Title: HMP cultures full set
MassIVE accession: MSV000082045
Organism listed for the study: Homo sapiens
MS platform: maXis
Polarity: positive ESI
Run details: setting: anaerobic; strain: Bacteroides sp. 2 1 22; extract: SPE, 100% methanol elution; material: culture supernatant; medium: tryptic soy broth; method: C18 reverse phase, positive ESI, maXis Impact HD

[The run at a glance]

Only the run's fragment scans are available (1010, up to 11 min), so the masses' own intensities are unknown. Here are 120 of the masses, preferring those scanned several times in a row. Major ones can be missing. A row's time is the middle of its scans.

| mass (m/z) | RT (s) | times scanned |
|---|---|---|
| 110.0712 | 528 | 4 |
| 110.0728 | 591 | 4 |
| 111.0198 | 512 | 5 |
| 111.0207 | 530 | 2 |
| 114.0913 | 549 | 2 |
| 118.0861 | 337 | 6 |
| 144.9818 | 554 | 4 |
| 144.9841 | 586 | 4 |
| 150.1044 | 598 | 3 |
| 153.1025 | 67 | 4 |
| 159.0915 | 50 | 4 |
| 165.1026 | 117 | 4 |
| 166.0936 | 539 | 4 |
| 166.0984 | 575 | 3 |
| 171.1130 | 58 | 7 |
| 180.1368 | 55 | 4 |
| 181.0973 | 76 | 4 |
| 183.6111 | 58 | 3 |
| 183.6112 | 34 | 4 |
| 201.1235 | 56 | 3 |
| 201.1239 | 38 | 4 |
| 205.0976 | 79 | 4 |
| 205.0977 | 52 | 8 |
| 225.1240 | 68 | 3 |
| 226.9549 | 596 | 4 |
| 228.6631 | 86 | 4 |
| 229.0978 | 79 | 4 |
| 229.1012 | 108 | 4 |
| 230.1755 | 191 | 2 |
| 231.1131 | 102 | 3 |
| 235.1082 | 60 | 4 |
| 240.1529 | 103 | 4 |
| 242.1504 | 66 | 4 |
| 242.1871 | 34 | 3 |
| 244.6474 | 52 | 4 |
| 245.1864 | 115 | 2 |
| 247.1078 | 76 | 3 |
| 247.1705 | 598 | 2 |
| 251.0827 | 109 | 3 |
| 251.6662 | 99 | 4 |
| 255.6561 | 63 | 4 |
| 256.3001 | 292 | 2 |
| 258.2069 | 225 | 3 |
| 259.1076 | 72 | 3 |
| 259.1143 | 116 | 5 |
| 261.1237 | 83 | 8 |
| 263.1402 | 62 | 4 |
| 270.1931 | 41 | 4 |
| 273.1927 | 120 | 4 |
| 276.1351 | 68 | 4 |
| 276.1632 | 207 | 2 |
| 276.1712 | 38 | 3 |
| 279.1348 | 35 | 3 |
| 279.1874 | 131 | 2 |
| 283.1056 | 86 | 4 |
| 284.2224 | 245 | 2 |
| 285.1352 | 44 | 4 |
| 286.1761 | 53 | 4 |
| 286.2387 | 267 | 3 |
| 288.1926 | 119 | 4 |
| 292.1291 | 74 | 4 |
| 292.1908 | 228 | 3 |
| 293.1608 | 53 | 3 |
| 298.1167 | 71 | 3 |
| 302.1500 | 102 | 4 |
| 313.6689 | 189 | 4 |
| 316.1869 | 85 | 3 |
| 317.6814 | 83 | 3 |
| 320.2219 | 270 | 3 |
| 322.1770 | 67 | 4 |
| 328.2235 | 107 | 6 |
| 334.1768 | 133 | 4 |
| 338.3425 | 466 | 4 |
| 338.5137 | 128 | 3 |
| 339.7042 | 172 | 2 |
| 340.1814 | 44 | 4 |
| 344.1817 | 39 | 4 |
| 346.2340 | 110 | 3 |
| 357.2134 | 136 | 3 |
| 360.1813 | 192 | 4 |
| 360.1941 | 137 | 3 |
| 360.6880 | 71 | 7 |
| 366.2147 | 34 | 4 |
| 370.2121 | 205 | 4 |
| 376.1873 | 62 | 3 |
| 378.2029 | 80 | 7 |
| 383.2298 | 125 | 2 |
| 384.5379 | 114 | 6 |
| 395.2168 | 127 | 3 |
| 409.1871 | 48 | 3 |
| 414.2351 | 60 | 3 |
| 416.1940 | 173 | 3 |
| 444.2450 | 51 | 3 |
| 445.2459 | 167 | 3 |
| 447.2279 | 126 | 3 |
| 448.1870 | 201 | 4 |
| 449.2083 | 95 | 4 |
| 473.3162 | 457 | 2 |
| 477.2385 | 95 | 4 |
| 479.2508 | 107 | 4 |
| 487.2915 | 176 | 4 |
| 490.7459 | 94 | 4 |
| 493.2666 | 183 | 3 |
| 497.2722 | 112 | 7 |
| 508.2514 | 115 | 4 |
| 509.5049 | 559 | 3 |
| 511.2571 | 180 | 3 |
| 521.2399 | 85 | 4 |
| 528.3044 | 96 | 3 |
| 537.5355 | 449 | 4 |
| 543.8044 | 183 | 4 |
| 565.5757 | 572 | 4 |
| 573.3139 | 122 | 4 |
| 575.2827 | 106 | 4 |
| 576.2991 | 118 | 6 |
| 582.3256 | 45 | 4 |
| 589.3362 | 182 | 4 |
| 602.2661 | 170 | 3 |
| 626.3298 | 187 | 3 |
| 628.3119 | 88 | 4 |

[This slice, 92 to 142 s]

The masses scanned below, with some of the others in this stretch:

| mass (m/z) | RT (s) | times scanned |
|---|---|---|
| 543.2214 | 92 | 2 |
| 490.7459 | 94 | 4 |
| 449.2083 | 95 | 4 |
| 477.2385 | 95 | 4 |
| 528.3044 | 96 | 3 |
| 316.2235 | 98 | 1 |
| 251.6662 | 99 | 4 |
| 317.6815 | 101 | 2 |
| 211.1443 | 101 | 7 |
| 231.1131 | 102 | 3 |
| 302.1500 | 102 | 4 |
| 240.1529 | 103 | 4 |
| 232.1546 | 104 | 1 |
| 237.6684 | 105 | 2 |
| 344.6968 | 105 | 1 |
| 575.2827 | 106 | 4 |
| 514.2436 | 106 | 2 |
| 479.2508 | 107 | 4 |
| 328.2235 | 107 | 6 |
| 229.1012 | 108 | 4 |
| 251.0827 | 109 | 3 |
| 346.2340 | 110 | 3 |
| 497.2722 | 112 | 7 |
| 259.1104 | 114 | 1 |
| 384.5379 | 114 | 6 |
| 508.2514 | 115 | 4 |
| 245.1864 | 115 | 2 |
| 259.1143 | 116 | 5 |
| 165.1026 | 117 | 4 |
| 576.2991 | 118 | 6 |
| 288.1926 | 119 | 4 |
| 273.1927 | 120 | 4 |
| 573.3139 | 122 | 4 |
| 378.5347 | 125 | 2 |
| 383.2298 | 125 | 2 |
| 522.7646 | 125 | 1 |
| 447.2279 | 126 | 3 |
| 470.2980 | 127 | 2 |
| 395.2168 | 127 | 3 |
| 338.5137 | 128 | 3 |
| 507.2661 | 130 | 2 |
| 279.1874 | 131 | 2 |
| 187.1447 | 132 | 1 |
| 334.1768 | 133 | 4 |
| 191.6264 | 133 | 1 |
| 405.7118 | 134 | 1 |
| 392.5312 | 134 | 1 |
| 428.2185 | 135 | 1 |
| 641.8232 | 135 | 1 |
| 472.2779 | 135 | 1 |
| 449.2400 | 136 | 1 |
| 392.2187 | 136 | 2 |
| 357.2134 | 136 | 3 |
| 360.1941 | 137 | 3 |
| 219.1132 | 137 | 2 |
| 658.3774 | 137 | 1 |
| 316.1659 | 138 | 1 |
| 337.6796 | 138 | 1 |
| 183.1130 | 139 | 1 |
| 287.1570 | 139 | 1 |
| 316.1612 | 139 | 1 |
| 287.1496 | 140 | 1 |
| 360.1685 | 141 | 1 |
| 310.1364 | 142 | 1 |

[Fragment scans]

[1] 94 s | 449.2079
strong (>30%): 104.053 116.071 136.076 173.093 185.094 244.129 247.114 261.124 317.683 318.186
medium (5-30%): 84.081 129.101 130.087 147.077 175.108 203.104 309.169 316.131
C18H33N4O7S+; most likely C18H32N4O7S as [M+H]+. No structure assigned. Estimated probability 0.90.
Chance of each structure for C18H32N4O7S [M+H]+: CSCCC(NC(=O)C(NC(=O)C(N)C(C)O)C(C)O)C(=O)N1CCCC1C(=O)O, p=47%; something else, p=53%
Fragment ions: 247.114 C15H19OS+; 244.129 C10H18N3O4+; 203.104 C8H15N2O4+; 185.094 C11H11N3+•; 175.108 C7H15N2O3+; 173.093 C7H13N2O3+; 147.077 C5H11N2O3+; 136.076 C8H10NO+; 130.087 C6H12NO2+; 116.071 C5H10NO2+; 104.053 C4H10NS+; 84.081 C5H10N+

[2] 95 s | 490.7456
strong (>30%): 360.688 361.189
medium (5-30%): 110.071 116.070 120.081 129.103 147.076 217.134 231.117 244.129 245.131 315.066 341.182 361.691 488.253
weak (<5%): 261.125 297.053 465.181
Small ions: 147.076 C5H11N2O3+, 120.081 C8H10N+, 116.070 C5H10NO2+.

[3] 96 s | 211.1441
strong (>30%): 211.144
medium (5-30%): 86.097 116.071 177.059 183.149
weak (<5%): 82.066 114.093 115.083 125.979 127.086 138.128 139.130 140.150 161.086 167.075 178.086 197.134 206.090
The ion is C11H19N2O2+.

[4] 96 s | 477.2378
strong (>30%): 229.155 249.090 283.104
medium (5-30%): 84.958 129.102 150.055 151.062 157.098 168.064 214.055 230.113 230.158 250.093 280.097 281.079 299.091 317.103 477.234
C20H37N4O7S+; most likely C20H36N4O7S as [M+H]+. No structure assigned. Estimated probability 0.72.
Fragment ions: 477.234 C20H37N4O7S+ (precursor); 299.091 C9H19N2O7S+; 283.104 C11H15N4O5+; 281.079 C9H17N2O6S+; 280.097 C9H18N3O5S+; 230.113 C9H16N3O4+; 229.155 C11H21N2O3+; 157.098 C7H13N2O2+; 151.062 C6H7N4O+; 150.055 C8H8NO2+; 129.102 C6H13N2O+

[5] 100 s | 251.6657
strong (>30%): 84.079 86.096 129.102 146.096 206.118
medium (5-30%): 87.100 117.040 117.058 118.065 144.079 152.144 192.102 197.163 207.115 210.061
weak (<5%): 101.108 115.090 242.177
Not annotated.

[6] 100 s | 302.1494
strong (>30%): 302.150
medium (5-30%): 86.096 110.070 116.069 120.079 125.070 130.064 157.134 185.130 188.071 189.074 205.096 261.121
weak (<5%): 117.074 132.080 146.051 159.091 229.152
Tentatively prolyltryptophan, O=C(O)C(Cc1c[nH]c2ccccc12)NC(=O)C1CCCN1 or a related isomer (C16H19N3O3, [M+H]+). Estimated probability 0.50. Class: Carboxylic acids and derivatives.
Chance of each structure for C16H19N3O3 [M+H]+: prolyltryptophan, O=C(O)C(Cc1c[nH]c2ccccc12)NC(=O)C1CCCN1, p=42%; something else, p=58%
Fragment ions: 302.150 C16H20N3O3+ (precursor); 261.121 C14H17N2O3+ (C2H3N lost); 205.096 C11H13N2O2+ (C5H7NO lost); 188.071 C11H10NO2+; 159.091 C10H11N2+; 132.080 C9H10N+; 130.064 C9H8N+; 125.070 C6H9N2O+; 116.069 C5H10NO2+; 86.096 C5H12N+

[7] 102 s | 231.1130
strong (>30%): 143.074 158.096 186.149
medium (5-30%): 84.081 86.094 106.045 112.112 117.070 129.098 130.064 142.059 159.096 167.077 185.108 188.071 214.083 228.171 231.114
C13H15N2O2+; most likely C13H14N2O2 as [M+H]+. No structure assigned. Estimated probability 0.87.
Chance of each structure for C13H14N2O2 [M+H]+: N-[2-(2-methyl-1H-indol-3-yl)ethyl]-2-oxoacetamide, Cc1[nH]c2ccccc2c1CCNC(=O)C=O, p=38%; Tetrahydroharman-3-carboxylic acid, CC1NC(C(=O)O)Cc2c1[nH]c1ccccc21, p=4%; something else, p=58%
Fragment ions: 231.114 C13H15N2O2+ (precursor); 188.071 C11H10NO2+ (C2H5N lost); 185.108 C12H13N2+ (CH2O2 lost); 158.096 C11H12N+ (C2H3NO2 lost); 143.074 C10H9N+•; 130.064 C9H8N+; 117.070 C9H9+; 84.081 C5H10N+

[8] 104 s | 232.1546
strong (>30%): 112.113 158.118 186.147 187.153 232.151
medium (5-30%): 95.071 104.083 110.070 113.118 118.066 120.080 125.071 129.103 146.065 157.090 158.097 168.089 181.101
The ion is C11H22NO4+. A better scan would help confirm this.

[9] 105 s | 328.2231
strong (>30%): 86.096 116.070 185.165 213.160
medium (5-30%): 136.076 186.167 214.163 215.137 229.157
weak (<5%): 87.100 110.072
C16H30N3O4+; most likely C16H29N3O4 as [M+H]+. No structure assigned. Estimated probability 0.95. Class: Carboxylic acids and derivatives.
Chance of each structure for C16H29N3O4 [M+H]+: Ile-Val-Pro, CCC(C)C(N)C(=O)NC(C(=O)N1CCCC1C(=O)O)C(C)C, p=10%; Val-Ile-Pro, CCC(C)C(NC(=O)C(N)C(C)C)C(=O)N1CCCC1C(=O)O, p=8%; Leu-Val-Pro, CC(C)CC(N)C(=O)NC(C(=O)N1CCCC1C(=O)O)C(C)C, p=6%; Val-Leu-Pro, CC(C)CC(NC(=O)C(N)C(C)C)C(=O)N1CCCC1C(=O)O, p=4%; something else, p=72%
Fragment ions: 215.137 C10H19N2O3+; 213.160 C11H21N2O2+; 185.165 C10H21N2O+; 136.076 C8H10NO+; 116.070 C5H10NO2+; 110.072 C5H8N3+; 86.096 C5H12N+

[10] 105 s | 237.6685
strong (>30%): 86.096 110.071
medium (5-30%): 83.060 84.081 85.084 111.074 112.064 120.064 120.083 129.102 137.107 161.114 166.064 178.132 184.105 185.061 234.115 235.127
Not annotated.

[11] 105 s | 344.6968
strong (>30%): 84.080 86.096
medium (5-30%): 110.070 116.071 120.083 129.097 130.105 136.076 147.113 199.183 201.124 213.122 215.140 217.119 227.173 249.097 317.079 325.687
Small ions: 116.071 C5H10NO2+, 86.096 C5H12N+, 84.080 C5H10N+.

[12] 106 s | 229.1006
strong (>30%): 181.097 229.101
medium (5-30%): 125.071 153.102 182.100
Tentatively cyclo(methionylpropyl), CSCCC1NC(=O)C2CCCN2C1=O or a related isomer (C10H16N2O2S, [M+H]+). Estimated probability 0.60.
Fragment ions: 229.101 C10H17N2O2S+ (precursor); 181.097 C9H13N2O2+ (CH4S lost); 153.102 C8H13N2O+ (C2H4OS lost); 125.071 C6H9N2O+

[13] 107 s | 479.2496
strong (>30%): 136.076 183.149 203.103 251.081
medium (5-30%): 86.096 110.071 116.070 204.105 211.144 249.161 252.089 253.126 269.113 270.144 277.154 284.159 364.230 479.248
C23H35N4O7+; most likely C23H34N4O7 as [M+H]+. No structure assigned. Estimated probability 0.92. Class: Polypeptides. A better scan would help confirm this.
Fragment ions: 479.248 C23H35N4O7+ (precursor); 284.159 C13H22N3O4+; 277.154 C15H21N2O3+; 270.144 C12H20N3O4+; 269.113 C12H17N2O5+; 251.081 C15H11N2O2+; 249.161 C14H21N2O2+; 211.144 C11H19N2O2+; 203.103 C8H15N2O4+; 183.149 C10H19N2O+; 136.076 C8H10NO+; 116.070 C5H10NO2+; 110.071 C5H8N3+; 86.096 C5H12N+

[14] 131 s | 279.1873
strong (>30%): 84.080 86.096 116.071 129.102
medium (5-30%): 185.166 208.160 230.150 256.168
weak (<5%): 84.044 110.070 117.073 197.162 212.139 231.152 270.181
Ion formula probably C19H23N2+. A better scan would help confirm this. Some main peaks are unassigned, so the spectrum may be mixed.

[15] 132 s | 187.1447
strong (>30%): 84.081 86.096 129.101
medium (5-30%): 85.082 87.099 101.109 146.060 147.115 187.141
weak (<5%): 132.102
C9H19N2O2+; most likely C9H18N2O2 as [M+H]+. No structure assigned. Estimated probability 0.81.
Fragment ions: 132.102 C6H14NO2+ (C3H5N lost); 129.101 C6H13N2O+ (C3H6O lost); 86.096 C5H12N+; 84.081 C5H10N+

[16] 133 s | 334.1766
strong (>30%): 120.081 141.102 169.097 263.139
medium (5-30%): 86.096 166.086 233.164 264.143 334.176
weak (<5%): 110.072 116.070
Likely Ala-Pro-Phe, CC(N)C(=O)N1CCCC1C(=O)NC(Cc1ccccc1)C(=O)O or a close isomer (C17H23N3O4, [M+H]+). Estimated probability 0.74. Class: Polypeptides.
Fragment ions: 334.176 C17H24N3O4+ (precursor); 263.139 C14H19N2O3+ (C3H5NO lost); 233.164 C14H21N2O+; 169.097 C8H13N2O2+; 166.086 C9H12NO2+; 141.102 C7H13N2O+; 120.081 C8H10N+; 116.070 C5H10NO2+; 110.072 C5H8N3+; 86.096 C5H12N+

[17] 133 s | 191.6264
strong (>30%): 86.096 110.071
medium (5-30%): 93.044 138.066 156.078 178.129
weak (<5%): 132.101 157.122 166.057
Unknown.

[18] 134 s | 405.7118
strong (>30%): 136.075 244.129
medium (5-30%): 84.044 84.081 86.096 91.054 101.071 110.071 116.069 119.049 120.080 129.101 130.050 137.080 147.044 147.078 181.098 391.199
Small ions: 130.050 C5H8NO3+, 101.071 C4H9N2O+, 91.054 C7H7+, 86.096 C5H12N+, 84.081 C5H10N+, 84.044 C4H6NO+.

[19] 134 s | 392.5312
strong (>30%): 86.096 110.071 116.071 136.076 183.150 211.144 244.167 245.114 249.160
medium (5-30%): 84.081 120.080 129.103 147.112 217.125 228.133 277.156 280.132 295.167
Small ions: 147.112 C6H15N2O2+, 129.103 C6H13N2O+, 120.080 C8H10N+, 116.071 C5H10NO2+, 86.096 C5H12N+, 84.081 C5H10N+.

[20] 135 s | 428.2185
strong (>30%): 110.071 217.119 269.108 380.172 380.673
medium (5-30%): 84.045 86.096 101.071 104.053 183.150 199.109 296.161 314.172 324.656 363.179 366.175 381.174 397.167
Small ions: 101.071 C4H9N2O+, 86.096 C5H12N+, 84.045 C4H6NO+.

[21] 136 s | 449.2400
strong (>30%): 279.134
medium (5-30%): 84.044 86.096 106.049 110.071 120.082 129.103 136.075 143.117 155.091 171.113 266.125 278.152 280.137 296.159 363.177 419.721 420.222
C22H33N4O6+; most likely C22H32N4O6 as [M+H]+. No structure assigned. Estimated probability 0.79.
Fragment ions: 363.177 C20H27O6+ (C2H6N4 lost); 296.159 C14H22N3O4+; 279.134 C14H19N2O4+; 171.113 C8H15N2O2+; 143.117 C7H15N2O+; 136.075 C8H10NO+; 129.103 C6H13N2O+; 120.082 C8H10N+; 110.071 C5H8N3+; 106.049 C3H8NO3+; 86.096 C5H12N+; 84.044 C4H6NO+

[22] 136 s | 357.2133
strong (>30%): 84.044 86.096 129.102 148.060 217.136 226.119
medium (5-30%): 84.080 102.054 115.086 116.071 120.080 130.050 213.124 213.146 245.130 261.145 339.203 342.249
C16H29N4O5+; most likely C16H28N4O5 as [M+H]+. No structure assigned. Estimated probability 0.85.
Fragment ions: 339.203 C16H27N4O4+ (H2O lost); 261.145 C11H21N2O5+ (C5H8N2 lost); 245.130 C14H17N2O2+; 226.119 C10H16N3O3+; 213.124 C10H17N2O3+; 148.060 C5H10NO4+; 130.050 C5H8NO3+; 129.102 C6H13N2O+; 120.080 C8H10N+; 116.071 C5H10NO2+; 115.086 C5H11N2O+; 102.054 C4H8NO2+; 86.096 C5H12N+; 84.080 C5H10N+; 84.044 C4H6NO+

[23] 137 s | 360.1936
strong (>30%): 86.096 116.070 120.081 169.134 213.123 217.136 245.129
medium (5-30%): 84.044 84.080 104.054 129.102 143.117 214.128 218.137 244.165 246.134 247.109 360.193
C19H26N3O4+; most likely C19H25N3O4 as [M+H]+. No structure assigned. A better scan would help confirm this. Estimated probability 0.82.
Chance of each structure for C19H25N3O4 [M+H]+: Phe-Pro-Pro, NC(Cc1ccccc1)C(=O)N1CCCC1C(=O)N1CCCC1C(=O)O, p=31%; Pro-Phe-Pro, O=C(NC(Cc1ccccc1)C(=O)N1CCCC1C(=O)O)C1CCCN1, p=8%; something else, p=61%
Fragment ions: 360.193 C19H26N3O4+ (precursor); 247.109 C13H15N2O3+; 245.129 C14H17N2O2+; 244.165 C11H22N3O3+; 213.123 C10H17N2O3+; 169.134 C9H17N2O+; 143.117 C7H15N2O+; 129.102 C6H13N2O+; 120.081 C8H10N+; 116.070 C5H10NO2+; 86.096 C5H12N+; 84.080 C5H10N+; 84.044 C4H6NO+

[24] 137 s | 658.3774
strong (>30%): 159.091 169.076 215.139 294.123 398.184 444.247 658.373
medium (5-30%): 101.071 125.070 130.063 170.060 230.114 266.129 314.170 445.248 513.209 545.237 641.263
Ion formula probably C29H52N7O10+. A better scan would help confirm this. Estimated probability 0.82.
Fragment ions: 658.373 C29H52N7O10+ (precursor); 513.209 C21H31N5O10+•; 444.247 C19H34N5O7+; 398.184 C19H28NO8+; 294.123 C17H16N3O2+; 266.129 C16H16N3O+; 215.139 C10H19N2O3+; 170.060 C11H8NO+; 169.076 C11H9N2+; 159.091 C10H11N2+; 101.071 C4H9N2O+

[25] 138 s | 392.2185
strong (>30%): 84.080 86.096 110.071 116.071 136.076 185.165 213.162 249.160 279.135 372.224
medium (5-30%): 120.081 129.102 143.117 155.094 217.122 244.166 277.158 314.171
C20H30N3O5+; most likely C20H29N3O5 as [M+H]+. No structure assigned. Estimated probability 0.90. Class: Carboxylic acids and derivatives. A better scan would help confirm this.
Chance of each structure for C20H29N3O5 [M+H]+: Leu-Tyr-Pro, CC(C)CC(N)C(=O)NC(Cc1ccc(O)cc1)C(=O)N1CCCC1C(=O)O, p=16%; Ile-Tyr-Pro, CCC(C)C(N)C(=O)NC(Cc1ccc(O)cc1)C(=O)N1CCCC1C(=O)O, p=9%; something else, p=75%
Fragment ions: 314.171 C14H24N3O5+ (C6H6 lost); 279.135 C14H19N2O4+; 277.158 C18H19N3+•; 249.160 C14H21N2O2+; 244.166 C11H22N3O3+; 217.122 C14H17O2+; 185.165 C10H21N2O+; 143.117 C7H15N2O+; 136.076 C8H10NO+; 129.102 C6H13N2O+; 120.081 C8H10N+; 116.071 C5H10NO2+; 110.071 C5H8N3+; 86.096 C5H12N+; 84.080 C5H10N+

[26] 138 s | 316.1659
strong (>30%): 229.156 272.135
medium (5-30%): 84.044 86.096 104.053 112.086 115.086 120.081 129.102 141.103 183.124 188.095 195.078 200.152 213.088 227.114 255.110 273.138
Small ions: 141.103 C7H13N2O+, 120.081 C8H10N+, 115.086 C5H11N2O+, 86.096 C5H12N+, 84.044 C4H6NO+.

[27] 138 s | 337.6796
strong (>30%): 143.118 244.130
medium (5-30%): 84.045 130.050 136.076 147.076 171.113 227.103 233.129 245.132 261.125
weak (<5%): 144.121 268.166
Small ions: 130.050 C5H8NO3+, 84.045 C4H6NO+.

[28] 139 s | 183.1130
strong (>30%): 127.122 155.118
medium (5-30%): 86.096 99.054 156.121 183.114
C9H15N2O2+; most likely C9H14N2O2 as [M+H]+. No structure assigned. Estimated probability 0.77.
Chance of each structure for C9H14N2O2 [M+H]+: Cyclo(dehydroala-Leu), C=C1NC(=O)C(CC(C)C)NC1=O, p=25%; Brevibactin B, CC=C1NC(=O)C(C(C)C)NC1=O, p=4%; something else, p=71%
Fragment ions: 183.114 C9H15N2O2+ (precursor); 155.118 C8H15N2O+ (CO lost); 127.122 C7H15N2+ (C2O2 lost); 86.096 C5H12N+ (C4H3NO2 lost)

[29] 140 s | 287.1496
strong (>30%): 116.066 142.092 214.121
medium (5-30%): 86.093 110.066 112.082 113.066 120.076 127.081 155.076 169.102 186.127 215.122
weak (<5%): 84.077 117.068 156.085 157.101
Ion formula probably C14H23O6+. This spectrum alone may not be enough to confirm it. Some main peaks are unassigned, so the spectrum may be mixed.

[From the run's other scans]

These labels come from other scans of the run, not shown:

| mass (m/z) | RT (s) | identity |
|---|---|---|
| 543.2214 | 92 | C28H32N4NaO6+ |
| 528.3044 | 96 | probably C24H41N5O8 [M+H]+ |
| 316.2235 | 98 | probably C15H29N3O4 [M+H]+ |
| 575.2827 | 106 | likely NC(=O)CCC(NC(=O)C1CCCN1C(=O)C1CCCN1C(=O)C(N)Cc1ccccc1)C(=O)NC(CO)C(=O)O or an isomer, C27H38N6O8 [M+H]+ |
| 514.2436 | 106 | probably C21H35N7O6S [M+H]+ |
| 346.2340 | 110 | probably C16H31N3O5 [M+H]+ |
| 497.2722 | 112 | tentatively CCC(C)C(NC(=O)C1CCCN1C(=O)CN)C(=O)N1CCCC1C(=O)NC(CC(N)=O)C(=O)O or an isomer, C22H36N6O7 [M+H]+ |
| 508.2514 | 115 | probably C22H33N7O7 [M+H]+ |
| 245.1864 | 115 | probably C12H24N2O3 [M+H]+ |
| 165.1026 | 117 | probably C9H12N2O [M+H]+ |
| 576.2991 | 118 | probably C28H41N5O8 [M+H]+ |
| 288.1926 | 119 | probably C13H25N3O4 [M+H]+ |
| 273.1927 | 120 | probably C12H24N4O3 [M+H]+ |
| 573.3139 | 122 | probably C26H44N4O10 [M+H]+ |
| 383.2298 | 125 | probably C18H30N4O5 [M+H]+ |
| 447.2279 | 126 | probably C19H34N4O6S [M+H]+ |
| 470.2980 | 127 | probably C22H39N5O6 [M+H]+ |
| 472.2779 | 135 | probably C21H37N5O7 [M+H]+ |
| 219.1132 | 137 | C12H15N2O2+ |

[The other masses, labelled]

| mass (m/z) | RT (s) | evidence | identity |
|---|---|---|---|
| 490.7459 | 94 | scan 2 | unknown |
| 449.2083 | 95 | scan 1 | probably C18H32N4O7S [M+H]+ |
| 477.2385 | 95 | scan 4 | probably C20H36N4O7S [M+H]+ |
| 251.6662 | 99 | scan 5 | unknown |
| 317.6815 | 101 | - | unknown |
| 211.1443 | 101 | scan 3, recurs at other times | probably C11H19N2O2+ (perhaps background, or a peak's tail) |
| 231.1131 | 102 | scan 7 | probably C13H14N2O2 [M+H]+ |
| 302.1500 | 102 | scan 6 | tentatively prolyltryptophan or an isomer, C16H19N3O3 [M+H]+ |
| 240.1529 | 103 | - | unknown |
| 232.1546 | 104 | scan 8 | probably C11H22NO4+ |
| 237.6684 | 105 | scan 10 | unknown |
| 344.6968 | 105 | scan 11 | unknown |
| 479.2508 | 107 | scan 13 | probably C23H34N4O7 [M+H]+ |
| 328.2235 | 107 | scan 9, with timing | probably [M+H-H2O]+ of the molecule that gives 346.2340 (C16H31N3O5) |
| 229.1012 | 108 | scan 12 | tentatively cyclo(methionylpropyl) or an isomer, C10H16N2O2S [M+H]+ |
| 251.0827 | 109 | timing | probably [M+Na]+ of the molecule that gives 229.1012 (tentatively cyclo(methionylpropyl) or an isomer) |
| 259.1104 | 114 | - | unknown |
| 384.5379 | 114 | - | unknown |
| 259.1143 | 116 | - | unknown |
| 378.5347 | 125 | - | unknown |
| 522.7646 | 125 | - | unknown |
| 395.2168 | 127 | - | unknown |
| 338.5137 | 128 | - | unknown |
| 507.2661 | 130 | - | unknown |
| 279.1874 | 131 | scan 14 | tentatively C19H23N2+ (the spectrum may be mixed) |
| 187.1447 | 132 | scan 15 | probably C9H18N2O2 [M+H]+ |
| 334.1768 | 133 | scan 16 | likely Ala-Pro-Phe or an isomer, C17H23N3O4 [M+H]+ |
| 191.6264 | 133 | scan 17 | unknown |
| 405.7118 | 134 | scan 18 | unknown |
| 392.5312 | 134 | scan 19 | unknown |
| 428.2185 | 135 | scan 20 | unknown |
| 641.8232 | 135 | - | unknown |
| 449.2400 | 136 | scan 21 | probably C22H32N4O6 [M+H]+ |
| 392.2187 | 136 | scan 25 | probably C20H29N3O5 [M+H]+ |
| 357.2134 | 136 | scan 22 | probably C16H28N4O5 [M+H]+ |
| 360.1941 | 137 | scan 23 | probably C19H25N3O4 [M+H]+ |
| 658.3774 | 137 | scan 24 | tentatively C29H52N7O10+ |
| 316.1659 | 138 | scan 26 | unknown |
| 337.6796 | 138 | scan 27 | unknown |
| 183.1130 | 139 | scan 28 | probably C9H14N2O2 [M+H]+ |
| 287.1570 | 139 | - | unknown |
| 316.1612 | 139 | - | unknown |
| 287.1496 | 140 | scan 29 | tentatively C14H23O6+ (the spectrum may be mixed) |
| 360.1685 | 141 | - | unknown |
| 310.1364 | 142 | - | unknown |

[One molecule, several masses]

- At 108 s, 2 masses probably come from one molecule, tentatively cyclo(methionylpropyl) or an isomer (C10H16N2O2S): 229.1012 [M+H]+ and 251.0827 [M+Na]+.
- At 110 s, 2 masses probably come from one molecule, C16H31N3O5: 346.2340 [M+H]+ and 328.2235 [M+H-H2O]+.